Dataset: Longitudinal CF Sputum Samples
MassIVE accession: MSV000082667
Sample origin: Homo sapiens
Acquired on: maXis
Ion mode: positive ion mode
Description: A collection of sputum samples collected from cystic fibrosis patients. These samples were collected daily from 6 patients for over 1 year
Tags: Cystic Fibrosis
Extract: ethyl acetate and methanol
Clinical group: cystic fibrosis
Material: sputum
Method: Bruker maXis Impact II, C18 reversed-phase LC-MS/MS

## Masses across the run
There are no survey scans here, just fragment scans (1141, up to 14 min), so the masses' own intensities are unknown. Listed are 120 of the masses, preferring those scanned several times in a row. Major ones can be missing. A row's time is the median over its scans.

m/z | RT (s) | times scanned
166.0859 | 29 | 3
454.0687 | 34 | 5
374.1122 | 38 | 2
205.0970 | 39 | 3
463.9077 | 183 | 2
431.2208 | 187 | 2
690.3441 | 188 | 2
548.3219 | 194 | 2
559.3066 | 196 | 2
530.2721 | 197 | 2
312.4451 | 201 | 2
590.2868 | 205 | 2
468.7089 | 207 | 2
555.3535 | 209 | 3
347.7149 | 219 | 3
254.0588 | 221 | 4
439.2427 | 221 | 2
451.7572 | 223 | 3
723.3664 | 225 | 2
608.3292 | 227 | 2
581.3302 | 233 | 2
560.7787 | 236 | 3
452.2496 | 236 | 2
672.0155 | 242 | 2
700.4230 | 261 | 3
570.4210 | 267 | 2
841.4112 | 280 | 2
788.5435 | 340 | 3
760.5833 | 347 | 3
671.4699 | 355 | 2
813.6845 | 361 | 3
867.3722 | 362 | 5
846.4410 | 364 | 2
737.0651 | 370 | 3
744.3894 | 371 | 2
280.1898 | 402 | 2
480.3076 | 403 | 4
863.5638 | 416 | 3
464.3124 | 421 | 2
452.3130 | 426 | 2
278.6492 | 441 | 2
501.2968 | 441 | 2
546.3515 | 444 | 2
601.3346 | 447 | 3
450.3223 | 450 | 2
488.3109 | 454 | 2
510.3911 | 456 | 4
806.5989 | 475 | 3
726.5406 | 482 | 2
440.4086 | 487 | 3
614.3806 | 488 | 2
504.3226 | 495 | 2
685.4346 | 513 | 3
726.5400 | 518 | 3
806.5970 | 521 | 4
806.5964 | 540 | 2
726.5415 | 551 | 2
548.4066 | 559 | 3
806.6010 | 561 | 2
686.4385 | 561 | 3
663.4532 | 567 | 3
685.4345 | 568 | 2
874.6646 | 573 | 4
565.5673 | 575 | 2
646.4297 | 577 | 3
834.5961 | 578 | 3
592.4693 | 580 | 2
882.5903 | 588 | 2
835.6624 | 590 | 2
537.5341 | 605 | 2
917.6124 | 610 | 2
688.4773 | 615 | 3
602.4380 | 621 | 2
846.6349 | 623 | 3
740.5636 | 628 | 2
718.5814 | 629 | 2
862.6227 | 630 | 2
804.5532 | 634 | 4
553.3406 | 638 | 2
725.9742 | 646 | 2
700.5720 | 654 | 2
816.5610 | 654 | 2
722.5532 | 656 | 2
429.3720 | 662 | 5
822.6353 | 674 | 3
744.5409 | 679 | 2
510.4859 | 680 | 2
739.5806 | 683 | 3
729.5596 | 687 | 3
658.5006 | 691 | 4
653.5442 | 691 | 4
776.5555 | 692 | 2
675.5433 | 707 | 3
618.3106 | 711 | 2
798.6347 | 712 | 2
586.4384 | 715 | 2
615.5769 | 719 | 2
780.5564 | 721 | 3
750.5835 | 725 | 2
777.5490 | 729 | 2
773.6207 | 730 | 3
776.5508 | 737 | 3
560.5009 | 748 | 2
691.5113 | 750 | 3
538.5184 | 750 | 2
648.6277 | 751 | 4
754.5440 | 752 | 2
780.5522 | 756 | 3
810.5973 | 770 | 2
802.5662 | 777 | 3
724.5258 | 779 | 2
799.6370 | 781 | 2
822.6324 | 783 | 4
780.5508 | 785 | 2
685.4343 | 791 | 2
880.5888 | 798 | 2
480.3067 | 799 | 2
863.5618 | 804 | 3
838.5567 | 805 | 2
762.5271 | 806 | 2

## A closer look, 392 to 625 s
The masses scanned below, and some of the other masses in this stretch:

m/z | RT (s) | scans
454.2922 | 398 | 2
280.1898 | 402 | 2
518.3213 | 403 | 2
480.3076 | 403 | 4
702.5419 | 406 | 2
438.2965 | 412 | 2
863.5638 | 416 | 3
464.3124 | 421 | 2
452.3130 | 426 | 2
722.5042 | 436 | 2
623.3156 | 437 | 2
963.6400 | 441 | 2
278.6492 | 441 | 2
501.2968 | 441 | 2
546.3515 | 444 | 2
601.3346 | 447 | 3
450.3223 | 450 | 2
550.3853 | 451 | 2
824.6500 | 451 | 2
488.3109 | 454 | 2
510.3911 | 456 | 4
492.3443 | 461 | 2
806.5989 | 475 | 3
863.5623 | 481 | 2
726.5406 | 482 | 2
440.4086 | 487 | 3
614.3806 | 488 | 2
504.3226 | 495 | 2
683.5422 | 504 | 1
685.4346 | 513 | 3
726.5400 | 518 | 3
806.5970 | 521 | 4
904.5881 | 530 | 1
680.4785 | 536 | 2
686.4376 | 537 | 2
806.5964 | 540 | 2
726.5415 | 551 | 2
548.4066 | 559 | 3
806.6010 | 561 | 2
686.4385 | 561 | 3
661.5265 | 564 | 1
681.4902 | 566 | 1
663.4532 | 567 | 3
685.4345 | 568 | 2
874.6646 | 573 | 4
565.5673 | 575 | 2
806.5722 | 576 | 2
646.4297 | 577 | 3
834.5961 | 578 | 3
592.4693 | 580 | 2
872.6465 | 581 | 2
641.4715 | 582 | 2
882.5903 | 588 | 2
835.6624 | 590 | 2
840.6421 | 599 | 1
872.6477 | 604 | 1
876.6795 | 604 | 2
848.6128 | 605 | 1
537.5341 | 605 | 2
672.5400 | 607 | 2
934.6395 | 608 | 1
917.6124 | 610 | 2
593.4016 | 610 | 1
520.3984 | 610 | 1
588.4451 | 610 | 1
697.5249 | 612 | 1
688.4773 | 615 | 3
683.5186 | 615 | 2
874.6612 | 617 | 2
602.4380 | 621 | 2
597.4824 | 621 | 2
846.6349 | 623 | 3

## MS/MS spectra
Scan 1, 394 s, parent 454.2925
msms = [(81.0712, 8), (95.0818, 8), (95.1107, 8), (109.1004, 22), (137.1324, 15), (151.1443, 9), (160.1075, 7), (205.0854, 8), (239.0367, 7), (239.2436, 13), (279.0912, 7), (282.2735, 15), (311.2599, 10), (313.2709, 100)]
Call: Level 3: LPE 16:0 | C21H44NO7P | [M+H]+.
Peak assignments: 109.1004: C8H13+; 137.1324: C10H17+; 205.0854: C12H13O3+

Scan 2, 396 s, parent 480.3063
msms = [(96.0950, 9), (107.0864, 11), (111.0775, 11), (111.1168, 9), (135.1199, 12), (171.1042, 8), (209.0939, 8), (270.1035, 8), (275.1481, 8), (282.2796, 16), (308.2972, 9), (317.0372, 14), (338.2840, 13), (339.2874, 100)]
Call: Level 3: LPE 18:1 | C23H46NO7P | [M+H]+.
Peak assignments: 111.1168: C8H15+; 209.0939: C8H18O4P+; 282.2796: C18H36NO+; 339.2874: C21H39O3+

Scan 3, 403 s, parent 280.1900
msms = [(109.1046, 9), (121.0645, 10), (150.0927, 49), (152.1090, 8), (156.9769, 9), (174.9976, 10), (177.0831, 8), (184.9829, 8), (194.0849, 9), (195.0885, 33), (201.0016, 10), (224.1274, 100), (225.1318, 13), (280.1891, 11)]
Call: Likely formula C16H25NO3 ([M+H]+, ion C16H26NO3+).
Peak assignments: 121.0645: C8H9O+; 195.0885: C10H13NO3+•; 224.1274: C12H18NO3+ (loss of C4H8); 280.1891: precursor
Structure candidates for C16H25NO3 [M+H]+, most likely first: Axomadol, COc1cccc(C2(O)CC(O)CCC2CN(C)C)c1, p=0.22; not listed, p=0.78

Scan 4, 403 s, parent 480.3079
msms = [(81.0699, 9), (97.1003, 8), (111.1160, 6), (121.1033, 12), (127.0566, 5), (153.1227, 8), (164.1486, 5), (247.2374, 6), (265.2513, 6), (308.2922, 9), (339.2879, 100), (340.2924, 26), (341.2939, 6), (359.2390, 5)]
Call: Level 3: LPE 18:1 | C23H46NO7P | [M+H]+.
Peak assignments: 81.0699: C6H9+; 97.1003: C7H13+; 111.1160: C8H15+; 265.2513: C18H33O+; 339.2879: C21H39O3+

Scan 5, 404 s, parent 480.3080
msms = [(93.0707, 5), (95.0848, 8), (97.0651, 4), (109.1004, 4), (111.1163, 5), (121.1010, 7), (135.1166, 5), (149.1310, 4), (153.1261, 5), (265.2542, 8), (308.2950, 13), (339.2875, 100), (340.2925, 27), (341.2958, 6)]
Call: Lipid: LPE 18:1 (C23H46NO7P, [M+H]+).
Peak assignments: 95.0848: C7H11+; 97.0651: C6H9O+; 109.1004: C8H13+; 111.1163: C8H15+; 121.1010: C9H13+; 135.1166: C10H15+; 153.1261: C10H17O+; 308.2950: C20H38NO+; 339.2875: C21H39O3+

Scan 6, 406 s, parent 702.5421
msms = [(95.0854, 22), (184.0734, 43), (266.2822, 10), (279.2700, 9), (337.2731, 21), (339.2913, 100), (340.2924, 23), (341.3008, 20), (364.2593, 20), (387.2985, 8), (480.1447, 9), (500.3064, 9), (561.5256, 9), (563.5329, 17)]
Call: The ion is C39H77NO7P+. Class: Glycerophospholipids.
Peak assignments: 95.0854: C7H11+; 337.2731: C21H37O3+; 339.2913: C24H37N+•; 364.2593: C18H39NO4P+

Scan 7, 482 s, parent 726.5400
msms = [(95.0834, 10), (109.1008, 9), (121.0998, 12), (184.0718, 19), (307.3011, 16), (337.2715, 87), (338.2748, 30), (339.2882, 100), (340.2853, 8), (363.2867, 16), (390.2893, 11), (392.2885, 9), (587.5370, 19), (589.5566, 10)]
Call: Likely formula C41H76NO7P ([M+H]+, ion C41H77NO7P+). Class: Glycerophospholipids.
Peak assignments: 109.1008: C8H13+; 337.2715: C21H37O3+; 339.2882: C21H39O3+; 340.2853: C20H38NO3+; 587.5370: C39H71O3+; 589.5566: C39H73O3+

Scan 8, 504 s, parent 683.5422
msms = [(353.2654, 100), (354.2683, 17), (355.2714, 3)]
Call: The ion is C38H76NaO8+.
Peak assignments: 353.2654: C19H38NaO4+

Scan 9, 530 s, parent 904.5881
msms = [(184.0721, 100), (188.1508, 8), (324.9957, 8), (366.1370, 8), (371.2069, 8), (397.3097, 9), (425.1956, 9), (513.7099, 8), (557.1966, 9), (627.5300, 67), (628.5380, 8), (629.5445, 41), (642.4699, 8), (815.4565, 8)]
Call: Fragments are those of a phosphatidylinositol. Mass fits PI 38:4, C47H83O13P, as [M+NH4]+. Sum composition; the individual chains are not resolved.
Peak assignments: 371.2069: C19H31O7+; 397.3097: C27H41O2+; 425.1956: C25H29O6+; 642.4699: C32H69NO9P+

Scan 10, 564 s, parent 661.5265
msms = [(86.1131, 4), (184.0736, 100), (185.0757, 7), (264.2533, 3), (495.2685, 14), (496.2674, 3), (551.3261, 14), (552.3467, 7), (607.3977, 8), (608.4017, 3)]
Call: Lipid SM 31:1;O2 (C36H73N2O6P, [M+H]+); chains and positions are not fixed.

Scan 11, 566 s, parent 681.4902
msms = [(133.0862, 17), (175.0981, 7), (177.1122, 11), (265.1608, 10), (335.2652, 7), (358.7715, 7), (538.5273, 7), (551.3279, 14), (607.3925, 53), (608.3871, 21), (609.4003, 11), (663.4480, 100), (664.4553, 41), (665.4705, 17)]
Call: By mass alone: 133.0862 C6H13O3+. No formula scored well. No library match.

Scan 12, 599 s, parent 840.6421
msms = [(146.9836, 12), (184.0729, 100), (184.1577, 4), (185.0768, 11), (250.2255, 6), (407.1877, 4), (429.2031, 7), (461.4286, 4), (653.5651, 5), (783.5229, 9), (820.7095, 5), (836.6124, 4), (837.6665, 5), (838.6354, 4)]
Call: Best ion formula, uncertain: C46H92NNaO8P+.
Peak assignments: 146.9836: C4H4O4P+

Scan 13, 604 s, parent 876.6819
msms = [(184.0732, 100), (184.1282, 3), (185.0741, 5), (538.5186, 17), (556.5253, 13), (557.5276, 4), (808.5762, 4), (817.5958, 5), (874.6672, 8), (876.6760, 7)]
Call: Probably PC O-44:6, C52H94NO7P, as [M+H]+.
Peak assignments: 538.5186: C34H68NO3+; 876.6760: precursor

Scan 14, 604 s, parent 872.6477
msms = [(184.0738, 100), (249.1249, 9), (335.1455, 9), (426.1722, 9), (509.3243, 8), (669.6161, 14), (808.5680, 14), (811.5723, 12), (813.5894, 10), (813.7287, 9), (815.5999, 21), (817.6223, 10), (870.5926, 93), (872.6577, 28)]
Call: The ion is C50H92NNaO7P+. Another ion of the same compound would help confirm this.

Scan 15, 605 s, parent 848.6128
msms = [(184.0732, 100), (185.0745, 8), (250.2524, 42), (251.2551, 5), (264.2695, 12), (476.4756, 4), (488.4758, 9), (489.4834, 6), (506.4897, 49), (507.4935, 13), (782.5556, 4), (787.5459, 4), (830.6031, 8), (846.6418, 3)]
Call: Best ion formula, uncertain: C49H87NO8P+.
Peak assignments: 250.2524: C17H32N+; 506.4897: C33H64NO2+; 830.6031: C49H85NO7P+ (loss of H2O)

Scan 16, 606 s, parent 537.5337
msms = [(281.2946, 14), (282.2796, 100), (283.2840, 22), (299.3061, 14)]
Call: Tentatively N-[2-(hexadecanoylamino)ethyl]hexadecanamide, CCCCCCCCCCCCCCCC(=O)NCCNC(=O)CCCCCCCCCCCCCCC or a related isomer (C34H68N2O2, [M+H]+).
Peak assignments: 281.2946: C18H37N2+; 282.2796: C18H36NO+; 299.3061: C18H39N2O+

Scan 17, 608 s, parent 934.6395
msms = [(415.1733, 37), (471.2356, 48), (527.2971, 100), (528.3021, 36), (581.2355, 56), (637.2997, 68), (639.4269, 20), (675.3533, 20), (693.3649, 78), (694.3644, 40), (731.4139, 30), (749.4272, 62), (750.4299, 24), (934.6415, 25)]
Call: Best ion formula, uncertain: C56H88NO10+. Another ion of the same compound would help confirm this.
Peak assignments: 415.1733: C23H27O7+; 471.2356: C27H35O7+; 527.2971: C31H43O7+; 581.2355: C32H37O10+; 637.2997: C36H45O10+; 749.4272: C44H61O10+; 934.6415: precursor

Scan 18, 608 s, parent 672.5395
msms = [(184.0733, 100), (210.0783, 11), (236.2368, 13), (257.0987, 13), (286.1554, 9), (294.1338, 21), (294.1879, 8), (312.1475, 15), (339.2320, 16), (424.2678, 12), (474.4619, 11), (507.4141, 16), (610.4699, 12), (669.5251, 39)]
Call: No formula scored well. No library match.

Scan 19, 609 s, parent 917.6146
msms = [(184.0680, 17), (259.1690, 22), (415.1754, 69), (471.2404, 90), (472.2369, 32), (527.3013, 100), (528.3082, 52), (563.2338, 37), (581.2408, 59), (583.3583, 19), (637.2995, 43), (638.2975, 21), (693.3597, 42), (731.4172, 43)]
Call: Best ion formula, uncertain: C56H85O10+. This scan alone may not settle the call.

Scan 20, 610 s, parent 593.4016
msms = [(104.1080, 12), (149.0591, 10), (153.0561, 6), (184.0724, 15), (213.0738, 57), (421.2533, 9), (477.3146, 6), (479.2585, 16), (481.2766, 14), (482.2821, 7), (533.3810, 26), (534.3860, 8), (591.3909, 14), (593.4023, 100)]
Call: Likely formula C32H58O8 ([M+Na]+, ion C32H58NaO8+).
Peak assignments: 149.0591: C9H9O2+; 213.0738: C8H14NaO5+; 421.2533: C22H38NaO6+; 479.2585: C24H40NaO8+; 481.2766: C24H42NaO8+; 533.3810: C30H54NaO6+ (loss of C2H4O2); 593.4023: precursor
Structure candidates for C32H58O8 [M+Na]+, most likely first: tris(2-ethylhexyl) 2-acetyloxypropane-1,2,3-tricarboxylate, CCCCC(CC)COC(=O)CC(CC(=O)OCC(CC)CCCC)(OC(C)=O)C(=O)OCC(CC)CCCC, p=0.48; not listed, p=0.52

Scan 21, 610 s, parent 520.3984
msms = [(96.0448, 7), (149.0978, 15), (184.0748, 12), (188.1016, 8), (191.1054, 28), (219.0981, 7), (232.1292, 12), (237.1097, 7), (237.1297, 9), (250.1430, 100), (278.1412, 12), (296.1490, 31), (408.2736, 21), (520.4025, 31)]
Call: Best ion formula, uncertain: C31H54NO5+.
Peak assignments: 96.0448: C5H6NO+; 191.1054: C12H15O2+; 250.1430: C14H20NO3+; 296.1490: C15H22NO5+; 408.2736: C23H38NO5+; 520.4025: precursor

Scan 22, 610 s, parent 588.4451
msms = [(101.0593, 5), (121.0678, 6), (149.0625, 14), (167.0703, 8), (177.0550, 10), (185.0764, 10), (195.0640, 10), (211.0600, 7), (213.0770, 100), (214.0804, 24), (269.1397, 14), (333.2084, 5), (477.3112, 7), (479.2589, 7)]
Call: Elutes with scan 20, and the two masses fit one molecule, C32H58O8, as [M+Na]+ there and [M+NH4]+ here. The ion is then C32H62NO8+.
Peak assignments: 101.0593: C5H9O2+; 167.0703: C9H11O3+; 177.0550: C10H9O3+; 195.0640: C10H11O4+; 211.0600: C10H11O5+; 213.0770: C13H11NO2+•; 269.1397: C17H19NO2+•

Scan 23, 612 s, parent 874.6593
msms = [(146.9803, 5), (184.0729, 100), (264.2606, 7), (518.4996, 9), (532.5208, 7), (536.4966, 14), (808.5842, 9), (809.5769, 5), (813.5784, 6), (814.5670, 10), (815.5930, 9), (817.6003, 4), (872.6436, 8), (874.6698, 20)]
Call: A weak lead: PC O-44:8, C52H90NO7P, [M+H]+. What was isolated is the M+2 isotope of that ion.

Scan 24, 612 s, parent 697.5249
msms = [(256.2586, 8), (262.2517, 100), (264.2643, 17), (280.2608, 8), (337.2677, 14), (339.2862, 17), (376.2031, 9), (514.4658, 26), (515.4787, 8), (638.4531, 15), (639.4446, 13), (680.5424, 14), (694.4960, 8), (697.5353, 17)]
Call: A weak lead: SM 32:1;O2, C37H75N2O6P, [M+Na]+. This scan alone may not settle the call.
Peak assignments: 262.2517: C18H32N+; 264.2643: C16H35NNa+; 280.2608: C16H35NNaO+; 339.2862: C19H40NaO3+; 638.4531: C34H66NNaO6P+ (loss of C3H9N); 639.4446: C33H65N2NaO6P+ (loss of C4H10)

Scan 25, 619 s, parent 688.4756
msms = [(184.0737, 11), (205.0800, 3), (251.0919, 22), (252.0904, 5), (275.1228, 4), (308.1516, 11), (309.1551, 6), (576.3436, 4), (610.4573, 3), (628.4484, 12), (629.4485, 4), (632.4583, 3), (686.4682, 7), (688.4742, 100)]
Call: No formula scored well. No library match.

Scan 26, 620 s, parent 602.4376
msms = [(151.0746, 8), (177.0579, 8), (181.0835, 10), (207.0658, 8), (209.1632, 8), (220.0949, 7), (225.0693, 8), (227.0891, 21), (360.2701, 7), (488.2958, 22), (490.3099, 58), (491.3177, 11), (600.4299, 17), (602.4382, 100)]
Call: Best ion formula, uncertain: C34H61NNaO6+. This scan alone may not settle the call.

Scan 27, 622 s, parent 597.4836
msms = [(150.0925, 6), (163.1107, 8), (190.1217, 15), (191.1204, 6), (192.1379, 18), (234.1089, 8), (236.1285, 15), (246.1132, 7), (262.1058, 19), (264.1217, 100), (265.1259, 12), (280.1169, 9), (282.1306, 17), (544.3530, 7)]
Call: Best ion formula, uncertain: C34H65N2O6+. Another ion of the same compound would help confirm this.
Peak assignments: 163.1107: C11H15O+; 190.1217: C12H16NO+; 192.1379: C12H18NO+; 236.1285: C13H18NO3+; 262.1058: C14H16NO4+; 264.1217: C14H18NO4+; 280.1169: C14H18NO5+

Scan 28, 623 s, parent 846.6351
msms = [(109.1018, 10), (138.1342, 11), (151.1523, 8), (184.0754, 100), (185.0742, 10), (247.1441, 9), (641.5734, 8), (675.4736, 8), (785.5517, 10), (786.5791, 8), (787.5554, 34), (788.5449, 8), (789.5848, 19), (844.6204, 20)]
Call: Probably PC O-42:7, C50H88NO7P, as [M+H]+.
Peak assignments: 109.1018: C8H13+; 247.1441: C12H24O3P+; 675.4736: C40H68O6P+; 786.5791: C47H81NO6P+ (loss of C3H8O)

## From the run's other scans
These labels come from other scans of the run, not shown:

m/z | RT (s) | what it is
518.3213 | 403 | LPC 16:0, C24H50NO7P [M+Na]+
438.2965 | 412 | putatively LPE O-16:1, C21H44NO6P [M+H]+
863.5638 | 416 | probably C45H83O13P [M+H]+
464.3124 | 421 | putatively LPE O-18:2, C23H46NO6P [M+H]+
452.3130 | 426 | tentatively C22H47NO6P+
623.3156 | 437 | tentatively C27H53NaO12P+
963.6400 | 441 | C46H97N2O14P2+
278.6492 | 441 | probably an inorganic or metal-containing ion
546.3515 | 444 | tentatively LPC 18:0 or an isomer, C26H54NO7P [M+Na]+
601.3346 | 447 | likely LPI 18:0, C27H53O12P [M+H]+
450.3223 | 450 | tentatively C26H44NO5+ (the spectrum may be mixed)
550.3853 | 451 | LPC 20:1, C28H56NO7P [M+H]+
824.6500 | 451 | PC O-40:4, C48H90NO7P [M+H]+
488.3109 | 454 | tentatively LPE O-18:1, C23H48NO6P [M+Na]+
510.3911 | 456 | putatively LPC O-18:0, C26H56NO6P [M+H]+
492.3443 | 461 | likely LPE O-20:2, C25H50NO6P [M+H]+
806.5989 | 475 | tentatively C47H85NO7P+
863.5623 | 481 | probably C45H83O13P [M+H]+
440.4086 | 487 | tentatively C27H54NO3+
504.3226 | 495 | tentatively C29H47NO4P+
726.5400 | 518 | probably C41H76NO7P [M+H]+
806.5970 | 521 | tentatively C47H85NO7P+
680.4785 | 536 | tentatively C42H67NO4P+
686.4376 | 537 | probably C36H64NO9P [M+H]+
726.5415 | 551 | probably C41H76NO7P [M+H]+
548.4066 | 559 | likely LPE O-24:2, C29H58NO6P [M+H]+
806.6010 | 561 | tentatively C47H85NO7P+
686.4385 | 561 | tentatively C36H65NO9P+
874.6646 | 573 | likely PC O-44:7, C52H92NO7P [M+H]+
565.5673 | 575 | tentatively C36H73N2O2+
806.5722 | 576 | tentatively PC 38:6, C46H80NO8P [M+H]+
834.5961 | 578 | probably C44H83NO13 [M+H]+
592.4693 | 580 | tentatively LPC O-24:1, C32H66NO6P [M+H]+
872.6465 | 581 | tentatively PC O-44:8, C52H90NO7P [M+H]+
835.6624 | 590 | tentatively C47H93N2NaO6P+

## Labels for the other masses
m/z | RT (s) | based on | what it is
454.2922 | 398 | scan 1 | LPE 16:0, C21H44NO7P [M+H]+
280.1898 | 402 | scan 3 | probably C16H25NO3 [M+H]+
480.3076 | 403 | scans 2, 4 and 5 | LPE 18:1, C23H46NO7P [M+H]+
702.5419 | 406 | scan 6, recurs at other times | C39H77NO7P+ (perhaps background, or a peak's tail)
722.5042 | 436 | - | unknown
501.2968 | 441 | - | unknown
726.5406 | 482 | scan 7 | probably C41H76NO7P [M+H]+
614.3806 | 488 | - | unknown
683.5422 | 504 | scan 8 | C38H76NaO8+
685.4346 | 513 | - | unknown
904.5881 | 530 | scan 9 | PI 38:4, C47H83O13P [M+NH4]+
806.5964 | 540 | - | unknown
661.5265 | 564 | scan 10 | SM 31:1;O2, C36H73N2O6P [M+H]+
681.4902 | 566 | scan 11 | unknown
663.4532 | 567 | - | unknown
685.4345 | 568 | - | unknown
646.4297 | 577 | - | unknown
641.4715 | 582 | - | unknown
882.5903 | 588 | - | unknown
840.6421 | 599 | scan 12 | tentatively C46H92NNaO8P+
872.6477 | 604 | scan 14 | probably C50H92NNaO7P+
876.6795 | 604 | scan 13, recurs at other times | likely PC O-44:6, C52H94NO7P [M+H]+ (perhaps background, or a peak's tail)
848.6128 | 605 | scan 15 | tentatively C49H87NO8P+
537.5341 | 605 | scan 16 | tentatively N-[2-(hexadecanoylamino)ethyl]hexadecanamide or an isomer, C34H68N2O2 [M+H]+, usually a lab contaminant
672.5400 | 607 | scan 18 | unknown
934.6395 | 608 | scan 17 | tentatively C56H88NO10+
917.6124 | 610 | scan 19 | tentatively C56H85O10+
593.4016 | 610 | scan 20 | probably C32H58O8 [M+Na]+
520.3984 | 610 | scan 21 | tentatively C31H54NO5+
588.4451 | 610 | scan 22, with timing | probably [M+NH4]+ of the molecule that gives 593.4016 (C32H58O8)
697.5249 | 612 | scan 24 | tentatively SM 32:1;O2, C37H75N2O6P [M+Na]+
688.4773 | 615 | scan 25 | unknown
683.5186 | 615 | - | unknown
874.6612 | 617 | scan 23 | perhaps an isotope peak of C52H91NO7P+
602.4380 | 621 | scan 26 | tentatively C34H61NNaO6+
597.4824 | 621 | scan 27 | tentatively C34H65N2O6+
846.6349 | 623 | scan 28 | likely PC O-42:7, C50H88NO7P [M+H]+

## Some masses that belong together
- At 610 s, 2 masses probably come from one molecule, C32H58O8: 593.4016 [M+Na]+ and 588.4451 [M+NH4]+.